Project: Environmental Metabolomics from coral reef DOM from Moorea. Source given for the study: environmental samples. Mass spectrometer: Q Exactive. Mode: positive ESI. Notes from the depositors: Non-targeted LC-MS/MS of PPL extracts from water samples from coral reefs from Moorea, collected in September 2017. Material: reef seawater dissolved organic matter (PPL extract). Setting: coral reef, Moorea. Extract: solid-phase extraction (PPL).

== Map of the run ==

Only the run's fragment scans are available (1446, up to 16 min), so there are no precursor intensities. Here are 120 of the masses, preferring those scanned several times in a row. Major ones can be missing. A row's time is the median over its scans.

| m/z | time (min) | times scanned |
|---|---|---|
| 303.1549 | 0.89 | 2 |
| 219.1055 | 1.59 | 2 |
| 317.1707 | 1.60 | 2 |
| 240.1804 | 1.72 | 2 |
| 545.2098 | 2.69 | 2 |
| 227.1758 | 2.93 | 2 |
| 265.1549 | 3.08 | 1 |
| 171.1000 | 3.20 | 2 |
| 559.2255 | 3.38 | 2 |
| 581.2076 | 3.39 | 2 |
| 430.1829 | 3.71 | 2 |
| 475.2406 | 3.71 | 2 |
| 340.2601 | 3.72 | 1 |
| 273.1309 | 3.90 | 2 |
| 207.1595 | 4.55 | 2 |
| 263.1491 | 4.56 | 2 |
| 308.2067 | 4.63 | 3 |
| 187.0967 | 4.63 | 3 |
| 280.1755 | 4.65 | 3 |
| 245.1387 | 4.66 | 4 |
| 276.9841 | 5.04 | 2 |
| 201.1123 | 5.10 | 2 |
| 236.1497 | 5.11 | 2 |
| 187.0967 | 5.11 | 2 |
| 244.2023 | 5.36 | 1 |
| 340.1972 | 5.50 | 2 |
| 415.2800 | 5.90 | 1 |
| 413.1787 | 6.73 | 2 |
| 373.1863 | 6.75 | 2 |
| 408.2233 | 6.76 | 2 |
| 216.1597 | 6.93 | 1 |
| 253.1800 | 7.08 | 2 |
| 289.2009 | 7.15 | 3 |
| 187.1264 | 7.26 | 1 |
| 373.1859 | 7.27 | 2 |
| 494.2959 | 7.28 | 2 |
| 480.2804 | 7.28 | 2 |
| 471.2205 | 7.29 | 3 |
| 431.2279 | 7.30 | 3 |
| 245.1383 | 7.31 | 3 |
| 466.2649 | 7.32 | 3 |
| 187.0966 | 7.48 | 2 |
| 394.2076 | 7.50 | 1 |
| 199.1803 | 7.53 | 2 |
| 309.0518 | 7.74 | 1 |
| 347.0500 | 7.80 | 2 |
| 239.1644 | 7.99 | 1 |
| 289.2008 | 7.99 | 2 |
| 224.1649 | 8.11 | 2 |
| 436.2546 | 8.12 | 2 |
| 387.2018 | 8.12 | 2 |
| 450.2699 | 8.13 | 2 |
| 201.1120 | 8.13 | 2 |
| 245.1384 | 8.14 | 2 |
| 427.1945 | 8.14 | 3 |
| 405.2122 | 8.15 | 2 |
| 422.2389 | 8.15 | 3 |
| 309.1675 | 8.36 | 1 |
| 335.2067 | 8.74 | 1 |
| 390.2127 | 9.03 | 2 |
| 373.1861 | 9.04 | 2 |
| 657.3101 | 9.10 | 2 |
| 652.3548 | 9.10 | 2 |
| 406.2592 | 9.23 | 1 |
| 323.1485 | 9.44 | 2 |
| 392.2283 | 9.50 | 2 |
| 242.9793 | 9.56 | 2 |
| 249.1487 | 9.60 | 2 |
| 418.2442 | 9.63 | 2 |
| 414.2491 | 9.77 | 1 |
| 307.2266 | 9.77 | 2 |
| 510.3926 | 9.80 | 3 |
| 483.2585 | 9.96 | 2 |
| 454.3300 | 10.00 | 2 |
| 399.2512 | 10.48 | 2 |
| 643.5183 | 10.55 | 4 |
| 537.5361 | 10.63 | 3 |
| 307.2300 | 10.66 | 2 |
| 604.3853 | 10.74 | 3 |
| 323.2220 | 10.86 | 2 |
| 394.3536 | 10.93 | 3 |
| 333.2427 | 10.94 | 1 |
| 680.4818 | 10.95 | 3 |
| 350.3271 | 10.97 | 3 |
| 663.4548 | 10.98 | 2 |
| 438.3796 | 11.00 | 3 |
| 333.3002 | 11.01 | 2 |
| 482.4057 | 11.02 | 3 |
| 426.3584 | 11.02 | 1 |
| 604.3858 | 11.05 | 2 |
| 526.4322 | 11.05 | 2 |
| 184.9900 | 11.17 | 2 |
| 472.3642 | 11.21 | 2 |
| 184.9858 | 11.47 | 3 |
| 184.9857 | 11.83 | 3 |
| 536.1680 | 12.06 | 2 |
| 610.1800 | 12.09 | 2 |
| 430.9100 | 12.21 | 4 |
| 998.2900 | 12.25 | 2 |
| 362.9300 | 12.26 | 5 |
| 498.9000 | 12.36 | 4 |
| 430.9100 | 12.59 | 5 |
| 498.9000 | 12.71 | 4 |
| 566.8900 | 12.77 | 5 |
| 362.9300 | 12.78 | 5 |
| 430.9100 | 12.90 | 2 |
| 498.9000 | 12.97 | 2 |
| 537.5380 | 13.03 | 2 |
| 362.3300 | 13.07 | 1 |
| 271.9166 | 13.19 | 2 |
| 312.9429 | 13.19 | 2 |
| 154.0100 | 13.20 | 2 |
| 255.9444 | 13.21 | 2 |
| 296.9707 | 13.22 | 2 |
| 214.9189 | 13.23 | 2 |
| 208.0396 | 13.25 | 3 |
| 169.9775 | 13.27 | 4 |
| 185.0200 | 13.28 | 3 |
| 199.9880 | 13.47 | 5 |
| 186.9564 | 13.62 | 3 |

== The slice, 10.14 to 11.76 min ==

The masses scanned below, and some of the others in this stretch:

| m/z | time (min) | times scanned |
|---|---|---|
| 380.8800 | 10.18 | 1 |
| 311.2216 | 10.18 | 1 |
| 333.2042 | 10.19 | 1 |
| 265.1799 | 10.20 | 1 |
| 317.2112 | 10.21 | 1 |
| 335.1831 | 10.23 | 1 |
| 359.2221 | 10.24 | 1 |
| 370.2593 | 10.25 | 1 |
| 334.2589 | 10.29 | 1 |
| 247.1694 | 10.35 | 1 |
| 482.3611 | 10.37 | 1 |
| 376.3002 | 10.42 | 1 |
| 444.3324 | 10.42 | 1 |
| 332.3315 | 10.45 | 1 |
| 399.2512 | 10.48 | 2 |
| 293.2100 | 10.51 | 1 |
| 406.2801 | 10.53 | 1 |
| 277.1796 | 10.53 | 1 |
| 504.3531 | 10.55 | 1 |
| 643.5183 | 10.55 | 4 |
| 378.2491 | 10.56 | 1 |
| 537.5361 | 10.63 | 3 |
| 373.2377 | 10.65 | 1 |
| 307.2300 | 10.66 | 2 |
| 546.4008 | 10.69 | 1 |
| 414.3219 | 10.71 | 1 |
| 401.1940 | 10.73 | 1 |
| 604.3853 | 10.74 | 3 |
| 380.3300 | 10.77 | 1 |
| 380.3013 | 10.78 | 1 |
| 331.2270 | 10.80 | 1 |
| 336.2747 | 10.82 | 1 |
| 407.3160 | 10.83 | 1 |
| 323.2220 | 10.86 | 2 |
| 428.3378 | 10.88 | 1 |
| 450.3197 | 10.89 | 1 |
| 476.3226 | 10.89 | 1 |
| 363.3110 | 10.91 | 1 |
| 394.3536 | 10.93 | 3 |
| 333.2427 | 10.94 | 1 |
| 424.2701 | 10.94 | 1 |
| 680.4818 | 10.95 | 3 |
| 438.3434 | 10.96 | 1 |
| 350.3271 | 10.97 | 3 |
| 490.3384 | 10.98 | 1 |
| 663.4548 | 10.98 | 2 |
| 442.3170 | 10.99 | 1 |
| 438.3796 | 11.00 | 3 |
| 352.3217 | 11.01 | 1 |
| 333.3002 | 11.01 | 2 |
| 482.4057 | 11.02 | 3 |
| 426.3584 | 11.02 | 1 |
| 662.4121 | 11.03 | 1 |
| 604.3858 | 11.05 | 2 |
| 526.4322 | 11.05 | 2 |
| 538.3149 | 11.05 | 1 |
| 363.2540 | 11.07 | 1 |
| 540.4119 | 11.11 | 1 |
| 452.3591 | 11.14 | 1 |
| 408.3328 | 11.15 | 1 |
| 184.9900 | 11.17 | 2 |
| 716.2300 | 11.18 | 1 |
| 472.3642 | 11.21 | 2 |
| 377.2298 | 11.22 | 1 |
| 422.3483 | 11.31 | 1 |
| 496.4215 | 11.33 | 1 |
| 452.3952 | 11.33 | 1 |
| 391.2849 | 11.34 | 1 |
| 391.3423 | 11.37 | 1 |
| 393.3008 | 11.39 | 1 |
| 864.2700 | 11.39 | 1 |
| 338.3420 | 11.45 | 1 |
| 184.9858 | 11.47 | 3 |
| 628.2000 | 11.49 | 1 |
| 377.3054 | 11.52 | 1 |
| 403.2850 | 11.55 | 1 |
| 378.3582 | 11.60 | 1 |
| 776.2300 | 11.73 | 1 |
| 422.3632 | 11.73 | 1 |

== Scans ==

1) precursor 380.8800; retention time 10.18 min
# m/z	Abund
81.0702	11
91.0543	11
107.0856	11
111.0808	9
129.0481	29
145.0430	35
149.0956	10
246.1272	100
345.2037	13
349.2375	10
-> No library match. No formula scored well. Small ions: 111.0808 C7H11O+, 107.0856 C8H11+, 91.0543 C7H7+, 81.0702 C6H9+.

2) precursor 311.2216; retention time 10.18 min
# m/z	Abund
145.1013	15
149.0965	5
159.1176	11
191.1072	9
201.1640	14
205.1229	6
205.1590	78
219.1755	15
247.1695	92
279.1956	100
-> C18H31O4+; most likely C18H30O4 as [M+H]+. No structure assigned. Confidence 0.98.
Peaks: m/z 145.1013 C11H13+; m/z 149.0965 C10H13O+; m/z 159.1176 C12H15+; m/z 201.1640 C15H21+; m/z 205.1590 C14H21O+; m/z 219.1755 C15H23O+ (loss of C3H8O3); m/z 247.1695 C16H23O2+; m/z 279.1956 C17H27O3+ (loss of CH4O)

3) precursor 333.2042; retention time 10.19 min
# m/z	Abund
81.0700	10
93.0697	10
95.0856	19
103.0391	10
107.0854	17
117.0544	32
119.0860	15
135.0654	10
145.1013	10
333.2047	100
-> Elutes with scan 2, and the two masses fit one molecule, C18H30O4, as [M+H]+ there and [M+Na]+ here. The ion is then C18H30NaO4+.
Peaks: m/z 81.0700 C6H9+; m/z 93.0697 C7H9+; m/z 95.0856 C7H11+; m/z 103.0391 C4H7O3+; m/z 107.0854 C8H11+; m/z 117.0544 C5H9O3+; m/z 119.0860 C9H11+; m/z 135.0654 C5H11O4+; m/z 145.1013 C11H13+; m/z 333.2047 C18H30NaO4+ precursor

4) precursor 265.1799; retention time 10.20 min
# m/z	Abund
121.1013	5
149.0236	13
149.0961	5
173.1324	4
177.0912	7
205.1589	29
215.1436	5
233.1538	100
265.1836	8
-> C16H25O3+; most likely C16H24O3 as [M+H]+. No structure assigned. Confidence 0.84.
Peaks: m/z 121.1013 C9H13+; m/z 149.0961 C10H13O+; m/z 173.1324 C13H17+ (loss of C3H8O3); m/z 177.0912 C11H13O2+ (loss of C5H12O); m/z 205.1589 C14H21O+ (loss of C2H4O2); m/z 215.1436 C15H19O+; m/z 233.1538 C15H21O2+ (loss of CH4O)

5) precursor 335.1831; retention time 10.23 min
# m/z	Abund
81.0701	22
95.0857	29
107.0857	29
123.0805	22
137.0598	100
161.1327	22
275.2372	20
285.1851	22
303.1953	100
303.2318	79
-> Best ion formula, uncertain: C17H28NaO5+. This ion alone may not settle the call. Confidence 0.84.
Peaks: m/z 81.0701 C6H9+; m/z 95.0857 C7H11+; m/z 107.0857 C8H11+; m/z 123.0805 C8H11O+; m/z 137.0598 C8H9O2+; m/z 161.1327 C12H17+

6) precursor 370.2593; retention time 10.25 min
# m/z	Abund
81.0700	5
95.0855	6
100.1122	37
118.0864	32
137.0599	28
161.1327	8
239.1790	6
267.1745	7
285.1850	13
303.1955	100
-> Composition C20H36NO5+; not identified further. Confidence 0.97.
Peaks: m/z 81.0700 C6H9+; m/z 95.0855 C7H11+; m/z 137.0599 C8H9O2+; m/z 161.1327 C12H17+; m/z 239.1790 C18H23+; m/z 267.1745 C19H23O+; m/z 285.1850 C19H25O2+; m/z 303.1955 C19H27O3+

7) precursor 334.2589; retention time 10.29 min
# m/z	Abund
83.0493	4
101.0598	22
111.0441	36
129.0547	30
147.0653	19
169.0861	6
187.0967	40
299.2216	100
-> Composition C17H36NO5+; not identified further. Confidence 0.98.
Peaks: m/z 83.0493 C5H7O+; m/z 101.0598 C5H9O2+; m/z 111.0441 C6H7O2+; m/z 129.0547 C6H9O3+; m/z 147.0653 C6H11O4+; m/z 169.0861 C9H13O3+; m/z 299.2216 C17H31O4+ (loss of H2O + NH3)

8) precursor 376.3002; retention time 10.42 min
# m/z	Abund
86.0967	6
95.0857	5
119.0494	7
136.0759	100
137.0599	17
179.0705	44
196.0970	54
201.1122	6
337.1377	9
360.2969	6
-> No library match. No formula scored well. Small ions: 136.0759 C8H10NO+, 86.0967 C5H12N+.

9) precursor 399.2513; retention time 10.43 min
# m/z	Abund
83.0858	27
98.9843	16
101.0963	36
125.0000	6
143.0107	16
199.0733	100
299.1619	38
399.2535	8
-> C18H39O7P, seen as [M+H]+. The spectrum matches Tri(butoxyethyl)phosphate, CCCCOCCOP(=O)(OCCOCCCC)OCCOCCCC (MSI level 2). No standard was run, so an isomer is possible.
Peaks: m/z 83.0858 C6H11+; m/z 98.9843 H4O4P+; m/z 101.0963 C6H13O+; m/z 125.0000 C2H6O4P+; m/z 143.0107 C2H8O5P+; m/z 199.0733 C6H16O5P+; m/z 299.1619 C12H28O6P+; m/z 399.2535 C18H40O7P+ precursor

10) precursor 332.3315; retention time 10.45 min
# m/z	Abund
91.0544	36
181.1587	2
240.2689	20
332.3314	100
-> [M]+ of C23H42N: Benzyl-dimethyl-tetradecylammonium, CCCCCCCCCCCCCC[N+](C)(C)Cc1ccccc1, or an isomer much like it. Confidence 0.94. Likely class: Benzene and substituted derivatives.
Peaks: m/z 91.0544 C7H7+; m/z 240.2689 C16H34N+ (loss of C7H8); m/z 332.3314 C23H42N+ precursor

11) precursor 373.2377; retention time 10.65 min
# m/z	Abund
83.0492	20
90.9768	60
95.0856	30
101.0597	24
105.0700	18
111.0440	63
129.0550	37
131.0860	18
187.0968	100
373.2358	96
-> Best ion formula, uncertain: C23H33O4+. Confidence 0.80.
Peaks: m/z 83.0492 C5H7O+; m/z 95.0856 C7H11+; m/z 101.0597 C5H9O2+; m/z 105.0700 C8H9+; m/z 111.0440 C6H7O2+; m/z 129.0550 C6H9O3+; m/z 131.0860 C10H11+; m/z 187.0968 C9H15O4+; m/z 373.2358 C23H33O4+ precursor

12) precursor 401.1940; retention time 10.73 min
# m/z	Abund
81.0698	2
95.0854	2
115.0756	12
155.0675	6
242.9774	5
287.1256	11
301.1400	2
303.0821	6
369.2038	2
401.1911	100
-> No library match. No formula scored well. Small ions: 115.0756 C6H11O2+, 95.0854 C7H11+, 81.0698 C6H9+.

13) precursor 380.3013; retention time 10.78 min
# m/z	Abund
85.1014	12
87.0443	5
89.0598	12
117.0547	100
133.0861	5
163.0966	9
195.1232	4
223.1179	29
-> C19H42NO6+; most likely C19H38O6 as [M+NH4]+. No structure assigned. Confidence 0.99.
Chance of each structure for C19H38O6 [M+NH4]+: 0.46 methyl 2-[2-[2-(2-decoxyethoxy)ethoxy]ethoxy]acetate, CCCCCCCCCCOCCOCCOCCOCC(=O)OC; 0.54 not listed
Peaks: m/z 85.1014 C6H13+; m/z 87.0443 C4H7O2+; m/z 89.0598 C4H9O2+; m/z 117.0547 C5H9O3+; m/z 133.0861 C6H13O3+; m/z 163.0966 C7H15O4+; m/z 195.1232 C8H19O5+; m/z 223.1179 C9H19O6+

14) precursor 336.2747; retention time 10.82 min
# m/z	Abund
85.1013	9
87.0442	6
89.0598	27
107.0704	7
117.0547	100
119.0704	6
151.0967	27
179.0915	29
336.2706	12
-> C17H38NO5+; most likely C17H34O5 as [M+NH4]+. No structure assigned. Confidence 0.98.
Chance of each structure for C17H34O5 [M+NH4]+: 0.22 methyl 2-[2-(2-decoxyethoxy)ethoxy]acetate, CCCCCCCCCCOCCOCCOCC(=O)OC; 0.78 not listed
Peaks: m/z 85.1013 C6H13+; m/z 87.0442 C4H7O2+; m/z 107.0704 C4H11O3+; m/z 117.0547 C5H9O3+; m/z 119.0704 C5H11O3+; m/z 151.0967 C6H15O4+; m/z 179.0915 C7H15O5+

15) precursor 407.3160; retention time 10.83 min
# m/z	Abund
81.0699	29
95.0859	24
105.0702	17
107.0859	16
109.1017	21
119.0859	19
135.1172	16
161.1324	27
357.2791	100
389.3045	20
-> Composition C25H43O4+; not identified further. Confidence 0.99.
Peaks: m/z 81.0699 C6H9+; m/z 95.0859 C7H11+; m/z 105.0702 C8H9+; m/z 107.0859 C8H11+; m/z 109.1017 C8H13+; m/z 119.0859 C9H11+; m/z 135.1172 C10H15+; m/z 161.1324 C12H17+; m/z 357.2791 C24H37O2+; m/z 389.3045 C25H41O3+ (loss of H2O)

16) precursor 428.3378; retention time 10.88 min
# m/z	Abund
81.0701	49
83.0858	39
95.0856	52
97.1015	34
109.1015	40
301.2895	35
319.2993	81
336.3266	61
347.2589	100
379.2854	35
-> Composition C24H46NO5+; not identified further. Confidence 1.00.
Peaks: m/z 81.0701 C6H9+; m/z 83.0858 C6H11+; m/z 95.0856 C7H11+; m/z 97.1015 C7H13+; m/z 109.1015 C8H13+; m/z 301.2895 C22H37+; m/z 319.2993 C22H39O+; m/z 336.3266 C22H42NO+ (loss of C2H4O4); m/z 347.2589 C22H35O3+; m/z 379.2854 C23H39O4+

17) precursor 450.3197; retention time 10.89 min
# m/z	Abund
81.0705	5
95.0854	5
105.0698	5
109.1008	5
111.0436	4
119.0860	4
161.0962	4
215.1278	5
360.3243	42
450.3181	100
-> Composition C24H45NNaO5+; not identified further. This ion alone may not settle the call. Confidence 0.94.
Peaks: m/z 81.0705 C6H9+; m/z 95.0854 C7H11+; m/z 105.0698 C8H9+; m/z 109.1008 C8H13+; m/z 111.0436 C6H7O2+; m/z 119.0860 C9H11+; m/z 161.0962 C11H13O+; m/z 215.1278 C11H19O4+; m/z 360.3243 C22H43NNaO+ (loss of C2H2O4); m/z 450.3181 C24H45NNaO5+ precursor

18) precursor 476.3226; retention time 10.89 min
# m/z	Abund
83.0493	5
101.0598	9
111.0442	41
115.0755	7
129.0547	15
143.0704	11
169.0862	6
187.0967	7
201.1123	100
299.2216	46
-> C24H46NO8+; most likely C24H42O8 as [M+NH4]+. No structure assigned. Confidence 0.99.
Peaks: m/z 83.0493 C5H7O+; m/z 101.0598 C5H9O2+; m/z 111.0442 C6H7O2+; m/z 115.0755 C6H11O2+; m/z 129.0547 C6H9O3+; m/z 143.0704 C7H11O3+; m/z 169.0862 C9H13O3+; m/z 187.0967 C9H15O4+; m/z 201.1123 C10H17O4+; m/z 299.2216 C17H31O4+

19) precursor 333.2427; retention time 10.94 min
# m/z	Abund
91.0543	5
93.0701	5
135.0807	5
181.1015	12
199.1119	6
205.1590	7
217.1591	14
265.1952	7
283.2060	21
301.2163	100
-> Level 3: related to the [M+H-H2O]+ ion of Prostaglandin A1, CCCCCC(O)C=CC1C=CC(=O)C1CCCCCCC(=O)O, with +CH2 (+14.0157 Da). That gives C21H33O3+. The formula is firmer than the structure.
Peaks: m/z 91.0543 C7H7+; m/z 93.0701 C7H9+; m/z 135.0807 C9H11O+; m/z 205.1590 C14H21O+; m/z 217.1591 C15H21O+; m/z 283.2060 C20H27O+; m/z 301.2163 C20H29O2+ (loss of CH4O)

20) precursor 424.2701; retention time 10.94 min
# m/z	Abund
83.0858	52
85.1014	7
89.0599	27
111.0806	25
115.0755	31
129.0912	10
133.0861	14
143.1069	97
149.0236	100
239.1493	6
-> Composition C23H38NO6+; not identified further. Confidence 0.96.
Peaks: m/z 83.0858 C6H11+; m/z 85.1014 C6H13+; m/z 111.0806 C7H11O+; m/z 115.0755 C6H11O2+; m/z 129.0912 C7H13O2+; m/z 143.1069 C8H15O2+; m/z 149.0236 C8H5O3+; m/z 239.1493 C10H23O6+

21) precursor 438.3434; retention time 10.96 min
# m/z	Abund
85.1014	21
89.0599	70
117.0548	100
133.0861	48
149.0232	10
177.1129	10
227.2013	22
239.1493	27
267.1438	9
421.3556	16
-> C22H48NO7+; most likely C22H44O7 as [M+NH4]+. No structure assigned. Confidence 0.96.
Chance of each structure for C22H44O7 [M+NH4]+: 0.17 CCCCCCCCCCCOCCOCCOCCOCCOCC(=O)OC (in silico); 0.83 not listed
Peaks: m/z 85.1014 C6H13+; m/z 89.0599 C4H9O2+; m/z 117.0548 C5H9O3+; m/z 133.0861 C6H13O3+; m/z 177.1129 C8H17O4+; m/z 227.2013 C14H27O2+; m/z 239.1493 C10H23O6+; m/z 267.1438 C11H23O7+

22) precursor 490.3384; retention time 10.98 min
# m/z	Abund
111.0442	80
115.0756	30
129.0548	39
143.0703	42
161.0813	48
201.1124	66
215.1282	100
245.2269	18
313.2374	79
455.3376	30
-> C25H48NO8+; most likely C25H44O8 as [M+NH4]+. No structure assigned. Confidence 0.95.
Peaks: m/z 111.0442 C6H7O2+; m/z 115.0756 C6H11O2+; m/z 129.0548 C6H9O3+; m/z 143.0703 C7H11O3+; m/z 161.0813 C7H13O4+; m/z 201.1124 C10H17O4+; m/z 215.1282 C11H19O4+; m/z 245.2269 C18H29+; m/z 313.2374 C18H33O4+

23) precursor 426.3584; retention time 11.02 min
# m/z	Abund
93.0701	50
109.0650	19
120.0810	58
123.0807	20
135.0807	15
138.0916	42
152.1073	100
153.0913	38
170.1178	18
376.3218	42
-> Composition C25H48NO4+; not identified further. Confidence 0.98.
Peaks: m/z 93.0701 C7H9+; m/z 109.0650 C7H9O+; m/z 120.0810 C8H10N+; m/z 123.0807 C8H11O+; m/z 135.0807 C9H11O+; m/z 138.0916 C8H12NO+; m/z 152.1073 C9H14NO+; m/z 153.0913 C9H13O2+; m/z 170.1178 C9H16NO2+; m/z 376.3218 C24H42NO2+

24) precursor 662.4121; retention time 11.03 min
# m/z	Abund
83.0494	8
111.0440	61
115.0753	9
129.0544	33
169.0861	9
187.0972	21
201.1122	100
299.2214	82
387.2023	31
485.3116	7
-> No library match. Formula candidates: C33H60NO12+ 0.68. If right, neutral C33H56O12, [M+NH4]+. Under C33H60NO12+: assigned product ions: 485.3116 C26H45O8+, 387.2023 C19H31O8+, 299.2214 C17H31O4+, 201.1122 C10H17O4+, 187.0972 C9H15O4+, 169.0861 C9H13O3+, 129.0544 C6H9O3+, 115.0753 C6H11O2+, 111.0440 C6H7O2+, 83.0494 C5H7O+.

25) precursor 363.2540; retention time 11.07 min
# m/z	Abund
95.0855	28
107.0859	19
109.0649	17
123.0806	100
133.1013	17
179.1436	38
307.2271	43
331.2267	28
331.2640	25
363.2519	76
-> Composition C22H35O4+; not identified further. Confidence 0.96.
Peaks: m/z 95.0855 C7H11+; m/z 107.0859 C8H11+; m/z 109.0649 C7H9O+; m/z 123.0806 C8H11O+; m/z 133.1013 C10H13+; m/z 179.1436 C12H19O+; m/z 307.2271 C19H31O3+ (loss of C3H4O); m/z 331.2267 C21H31O3+ (loss of CH4O); m/z 363.2519 C22H35O4+ precursor

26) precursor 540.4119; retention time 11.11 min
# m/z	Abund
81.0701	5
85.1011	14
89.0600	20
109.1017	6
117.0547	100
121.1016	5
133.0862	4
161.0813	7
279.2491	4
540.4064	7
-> [M+NH4]+ of C27H54O9; probably CCCCCCCCCCCCOCCOCCOCCOCCOCCOCCOCC(=O)OC or a near isomer. Confidence 0.72.
Peaks: m/z 81.0701 C6H9+; m/z 85.1011 C6H13+; m/z 89.0600 C4H9O2+; m/z 109.1017 C8H13+; m/z 117.0547 C5H9O3+; m/z 121.1016 C9H13+; m/z 133.0862 C6H13O3+; m/z 161.0813 C7H13O4+; m/z 540.4064 C27H58NO9+ precursor

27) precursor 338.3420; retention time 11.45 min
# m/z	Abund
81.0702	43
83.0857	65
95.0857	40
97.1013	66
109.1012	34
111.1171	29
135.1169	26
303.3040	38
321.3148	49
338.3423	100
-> Composition C22H44NO+; not identified further. Confidence 1.00. Likely class: Fatty Acyls.
Peaks: m/z 81.0702 C6H9+; m/z 83.0857 C6H11+; m/z 95.0857 C7H11+; m/z 97.1013 C7H13+; m/z 109.1012 C8H13+; m/z 111.1171 C8H15+; m/z 135.1169 C10H15+; m/z 303.3040 C22H39+ (loss of H2O + NH3); m/z 321.3148 C22H41O+ (loss of NH3); m/z 338.3423 C22H44NO+ precursor

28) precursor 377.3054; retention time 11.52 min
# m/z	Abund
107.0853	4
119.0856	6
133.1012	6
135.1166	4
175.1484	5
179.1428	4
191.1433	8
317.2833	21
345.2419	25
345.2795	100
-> Composition C24H41O3+; not identified further. Confidence 0.99.
Peaks: m/z 107.0853 C8H11+; m/z 119.0856 C9H11+; m/z 133.1012 C10H13+; m/z 135.1166 C10H15+; m/z 175.1484 C13H19+; m/z 179.1428 C12H19O+; m/z 191.1433 C13H19O+; m/z 317.2833 C22H37O+ (loss of C2H4O2); m/z 345.2795 C23H37O2+ (loss of CH4O)

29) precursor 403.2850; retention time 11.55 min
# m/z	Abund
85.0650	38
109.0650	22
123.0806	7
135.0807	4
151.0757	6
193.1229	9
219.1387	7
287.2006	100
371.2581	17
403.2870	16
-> Composition C25H39O4+; not identified further. Confidence 0.95.
Peaks: m/z 85.0650 C5H9O+; m/z 109.0650 C7H9O+; m/z 123.0806 C8H11O+; m/z 135.0807 C9H11O+; m/z 151.0757 C9H11O2+; m/z 193.1229 C12H17O2+; m/z 219.1387 C14H19O2+; m/z 287.2006 C19H27O2+; m/z 371.2581 C24H35O3+ (loss of CH4O); m/z 403.2870 C25H39O4+ precursor

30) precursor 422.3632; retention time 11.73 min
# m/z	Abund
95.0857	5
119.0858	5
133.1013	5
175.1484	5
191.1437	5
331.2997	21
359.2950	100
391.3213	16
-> Composition C26H48NO3+; not identified further. Confidence 0.97.
Peaks: m/z 95.0857 C7H11+; m/z 119.0858 C9H11+; m/z 133.1013 C10H13+; m/z 175.1484 C13H19+; m/z 191.1437 C13H19O+; m/z 331.2997 C23H39O+ (loss of C3H9NO2); m/z 359.2950 C24H39O2+; m/z 391.3213 C25H43O3+ (loss of CH5N)

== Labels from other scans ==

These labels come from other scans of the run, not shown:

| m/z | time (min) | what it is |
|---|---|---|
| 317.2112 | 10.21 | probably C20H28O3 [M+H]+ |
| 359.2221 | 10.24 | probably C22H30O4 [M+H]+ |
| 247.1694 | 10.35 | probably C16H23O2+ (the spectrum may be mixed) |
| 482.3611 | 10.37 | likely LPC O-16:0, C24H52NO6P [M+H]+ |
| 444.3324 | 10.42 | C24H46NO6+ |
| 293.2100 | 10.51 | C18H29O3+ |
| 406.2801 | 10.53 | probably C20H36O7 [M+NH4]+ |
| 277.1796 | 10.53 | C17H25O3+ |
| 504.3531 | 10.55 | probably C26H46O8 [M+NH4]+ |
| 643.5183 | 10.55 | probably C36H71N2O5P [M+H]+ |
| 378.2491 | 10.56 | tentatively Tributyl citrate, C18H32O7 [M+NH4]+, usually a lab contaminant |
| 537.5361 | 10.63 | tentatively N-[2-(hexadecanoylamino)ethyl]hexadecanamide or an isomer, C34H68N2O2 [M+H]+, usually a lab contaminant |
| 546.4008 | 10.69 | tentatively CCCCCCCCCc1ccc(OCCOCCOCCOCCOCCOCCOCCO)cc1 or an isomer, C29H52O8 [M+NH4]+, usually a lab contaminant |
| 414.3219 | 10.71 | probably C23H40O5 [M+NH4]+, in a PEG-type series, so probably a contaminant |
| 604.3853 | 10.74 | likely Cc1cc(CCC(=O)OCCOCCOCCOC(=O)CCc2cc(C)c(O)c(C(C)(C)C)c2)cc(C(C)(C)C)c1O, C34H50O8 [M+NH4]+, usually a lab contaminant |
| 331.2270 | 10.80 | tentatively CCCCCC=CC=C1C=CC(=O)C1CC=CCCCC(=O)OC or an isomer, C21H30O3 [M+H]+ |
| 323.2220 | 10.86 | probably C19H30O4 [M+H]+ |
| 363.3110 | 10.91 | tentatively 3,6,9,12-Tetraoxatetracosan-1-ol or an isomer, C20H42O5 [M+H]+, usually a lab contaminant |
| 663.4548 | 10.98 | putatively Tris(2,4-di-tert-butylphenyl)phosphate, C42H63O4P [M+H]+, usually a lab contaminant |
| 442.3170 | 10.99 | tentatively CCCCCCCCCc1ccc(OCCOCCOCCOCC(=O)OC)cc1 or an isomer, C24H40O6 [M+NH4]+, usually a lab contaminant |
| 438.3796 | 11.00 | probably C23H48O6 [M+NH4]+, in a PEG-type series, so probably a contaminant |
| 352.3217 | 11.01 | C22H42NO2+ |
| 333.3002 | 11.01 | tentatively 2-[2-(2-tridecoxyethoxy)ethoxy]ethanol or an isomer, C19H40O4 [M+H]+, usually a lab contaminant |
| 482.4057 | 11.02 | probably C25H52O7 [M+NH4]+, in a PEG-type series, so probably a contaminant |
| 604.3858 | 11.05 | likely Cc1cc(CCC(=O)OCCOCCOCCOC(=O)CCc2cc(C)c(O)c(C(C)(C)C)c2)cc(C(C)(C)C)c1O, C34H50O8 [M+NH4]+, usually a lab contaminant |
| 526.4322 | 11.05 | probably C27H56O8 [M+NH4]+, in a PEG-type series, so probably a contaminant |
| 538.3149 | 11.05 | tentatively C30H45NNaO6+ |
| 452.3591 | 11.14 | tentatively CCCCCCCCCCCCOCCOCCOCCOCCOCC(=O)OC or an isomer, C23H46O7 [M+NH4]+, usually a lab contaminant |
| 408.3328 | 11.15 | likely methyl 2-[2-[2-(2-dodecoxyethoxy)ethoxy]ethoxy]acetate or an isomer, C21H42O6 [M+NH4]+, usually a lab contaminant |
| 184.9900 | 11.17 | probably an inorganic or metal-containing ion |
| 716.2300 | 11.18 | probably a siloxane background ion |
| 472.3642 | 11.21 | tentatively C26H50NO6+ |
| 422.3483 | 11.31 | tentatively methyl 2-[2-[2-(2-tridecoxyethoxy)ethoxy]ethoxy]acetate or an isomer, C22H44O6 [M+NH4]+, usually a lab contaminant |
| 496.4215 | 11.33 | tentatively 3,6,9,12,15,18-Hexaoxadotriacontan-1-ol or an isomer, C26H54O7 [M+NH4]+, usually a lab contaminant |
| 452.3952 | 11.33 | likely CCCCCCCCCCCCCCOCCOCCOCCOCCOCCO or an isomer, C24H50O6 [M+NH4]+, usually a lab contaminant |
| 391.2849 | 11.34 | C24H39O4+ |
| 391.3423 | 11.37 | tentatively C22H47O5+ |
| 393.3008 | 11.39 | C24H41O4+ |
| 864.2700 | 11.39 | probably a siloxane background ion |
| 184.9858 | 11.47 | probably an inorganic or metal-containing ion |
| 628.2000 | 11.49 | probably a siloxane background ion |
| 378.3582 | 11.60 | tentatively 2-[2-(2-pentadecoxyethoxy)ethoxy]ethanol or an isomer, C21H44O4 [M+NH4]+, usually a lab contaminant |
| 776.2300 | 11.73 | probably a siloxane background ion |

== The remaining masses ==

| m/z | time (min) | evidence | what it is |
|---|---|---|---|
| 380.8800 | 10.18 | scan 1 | no label |
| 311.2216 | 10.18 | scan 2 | probably C18H30O4 [M+H]+ |
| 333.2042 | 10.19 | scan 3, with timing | probably [M+Na]+ of the molecule that gives 311.2216 (C18H30O4) |
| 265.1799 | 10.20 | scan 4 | probably C16H24O3 [M+H]+ |
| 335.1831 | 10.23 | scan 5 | tentatively C17H28NaO5+ |
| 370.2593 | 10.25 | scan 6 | C20H36NO5+ |
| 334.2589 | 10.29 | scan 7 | C17H36NO5+ |
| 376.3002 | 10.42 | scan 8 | no label |
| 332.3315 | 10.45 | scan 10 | Benzyl-dimethyl-tetradecylammonium or an isomer, C23H42N [M]+, usually a lab contaminant |
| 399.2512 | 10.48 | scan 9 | putatively Tri(butoxyethyl)phosphate, C18H39O7P [M+H]+, usually a lab contaminant |
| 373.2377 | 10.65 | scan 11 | tentatively C23H33O4+ |
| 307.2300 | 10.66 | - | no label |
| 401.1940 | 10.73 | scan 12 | no label |
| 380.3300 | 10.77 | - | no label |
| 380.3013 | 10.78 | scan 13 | probably C19H38O6 [M+NH4]+ |
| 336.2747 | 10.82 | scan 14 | probably C17H34O5 [M+NH4]+ |
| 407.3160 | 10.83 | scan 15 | C25H43O4+ |
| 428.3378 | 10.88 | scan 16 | C24H46NO5+ |
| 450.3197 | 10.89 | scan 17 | probably C24H45NNaO5+ |
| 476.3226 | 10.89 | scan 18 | probably C24H42O8 [M+NH4]+ |
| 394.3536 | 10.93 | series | probably a PEG-type polymer or detergent, in a series 44.026 Da apart in neutral mass |
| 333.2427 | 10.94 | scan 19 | C21H33O3+ |
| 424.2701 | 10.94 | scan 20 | C23H38NO6+ |
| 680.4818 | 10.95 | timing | probably [M+NH4]+ of the molecule that gives 663.4548 (putatively Tris(2,4-di-tert-butylphenyl)phosphate), usually a lab contaminant |
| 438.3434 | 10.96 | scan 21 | probably C22H44O7 [M+NH4]+ |
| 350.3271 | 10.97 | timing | probably [M+NH4]+ of the molecule that gives 333.3002 (tentatively 2-[2-(2-tridecoxyethoxy)ethoxy]ethanol or an isomer), usually a lab contaminant |
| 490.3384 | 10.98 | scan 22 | probably C25H44O8 [M+NH4]+ |
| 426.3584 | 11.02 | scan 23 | C25H48NO4+ |
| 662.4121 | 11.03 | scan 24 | no label |
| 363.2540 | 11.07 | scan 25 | C22H35O4+ |
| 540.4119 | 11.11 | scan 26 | likely CCCCCCCCCCCCOCCOCCOCCOCCOCCOCCOCC(=O)OC or an isomer, C27H54O9 [M+NH4]+, usually a lab contaminant |
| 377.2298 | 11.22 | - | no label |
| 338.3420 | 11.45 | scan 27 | C22H44NO+ |
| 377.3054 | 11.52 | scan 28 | C24H41O3+ |
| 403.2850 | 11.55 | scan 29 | C25H39O4+ |
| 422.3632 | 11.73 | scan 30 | C26H48NO3+ |

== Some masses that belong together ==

- At 10.18 min, 2 masses probably come from one molecule, C18H30O4: 311.2216 [M+H]+ and 333.2042 [M+Na]+.
- At 10.98 min, 2 masses probably come from one molecule, putatively Tris(2,4-di-tert-butylphenyl)phosphate (C42H63O4P), usually a lab contaminant: 663.4548 [M+H]+ and 680.4818 [M+NH4]+.
- At 11.01 min, 2 masses probably come from one molecule, tentatively 2-[2-(2-tridecoxyethoxy)ethoxy]ethanol or an isomer (C19H40O4), usually a lab contaminant: 333.3002 [M+H]+ and 350.3271 [M+NH4]+.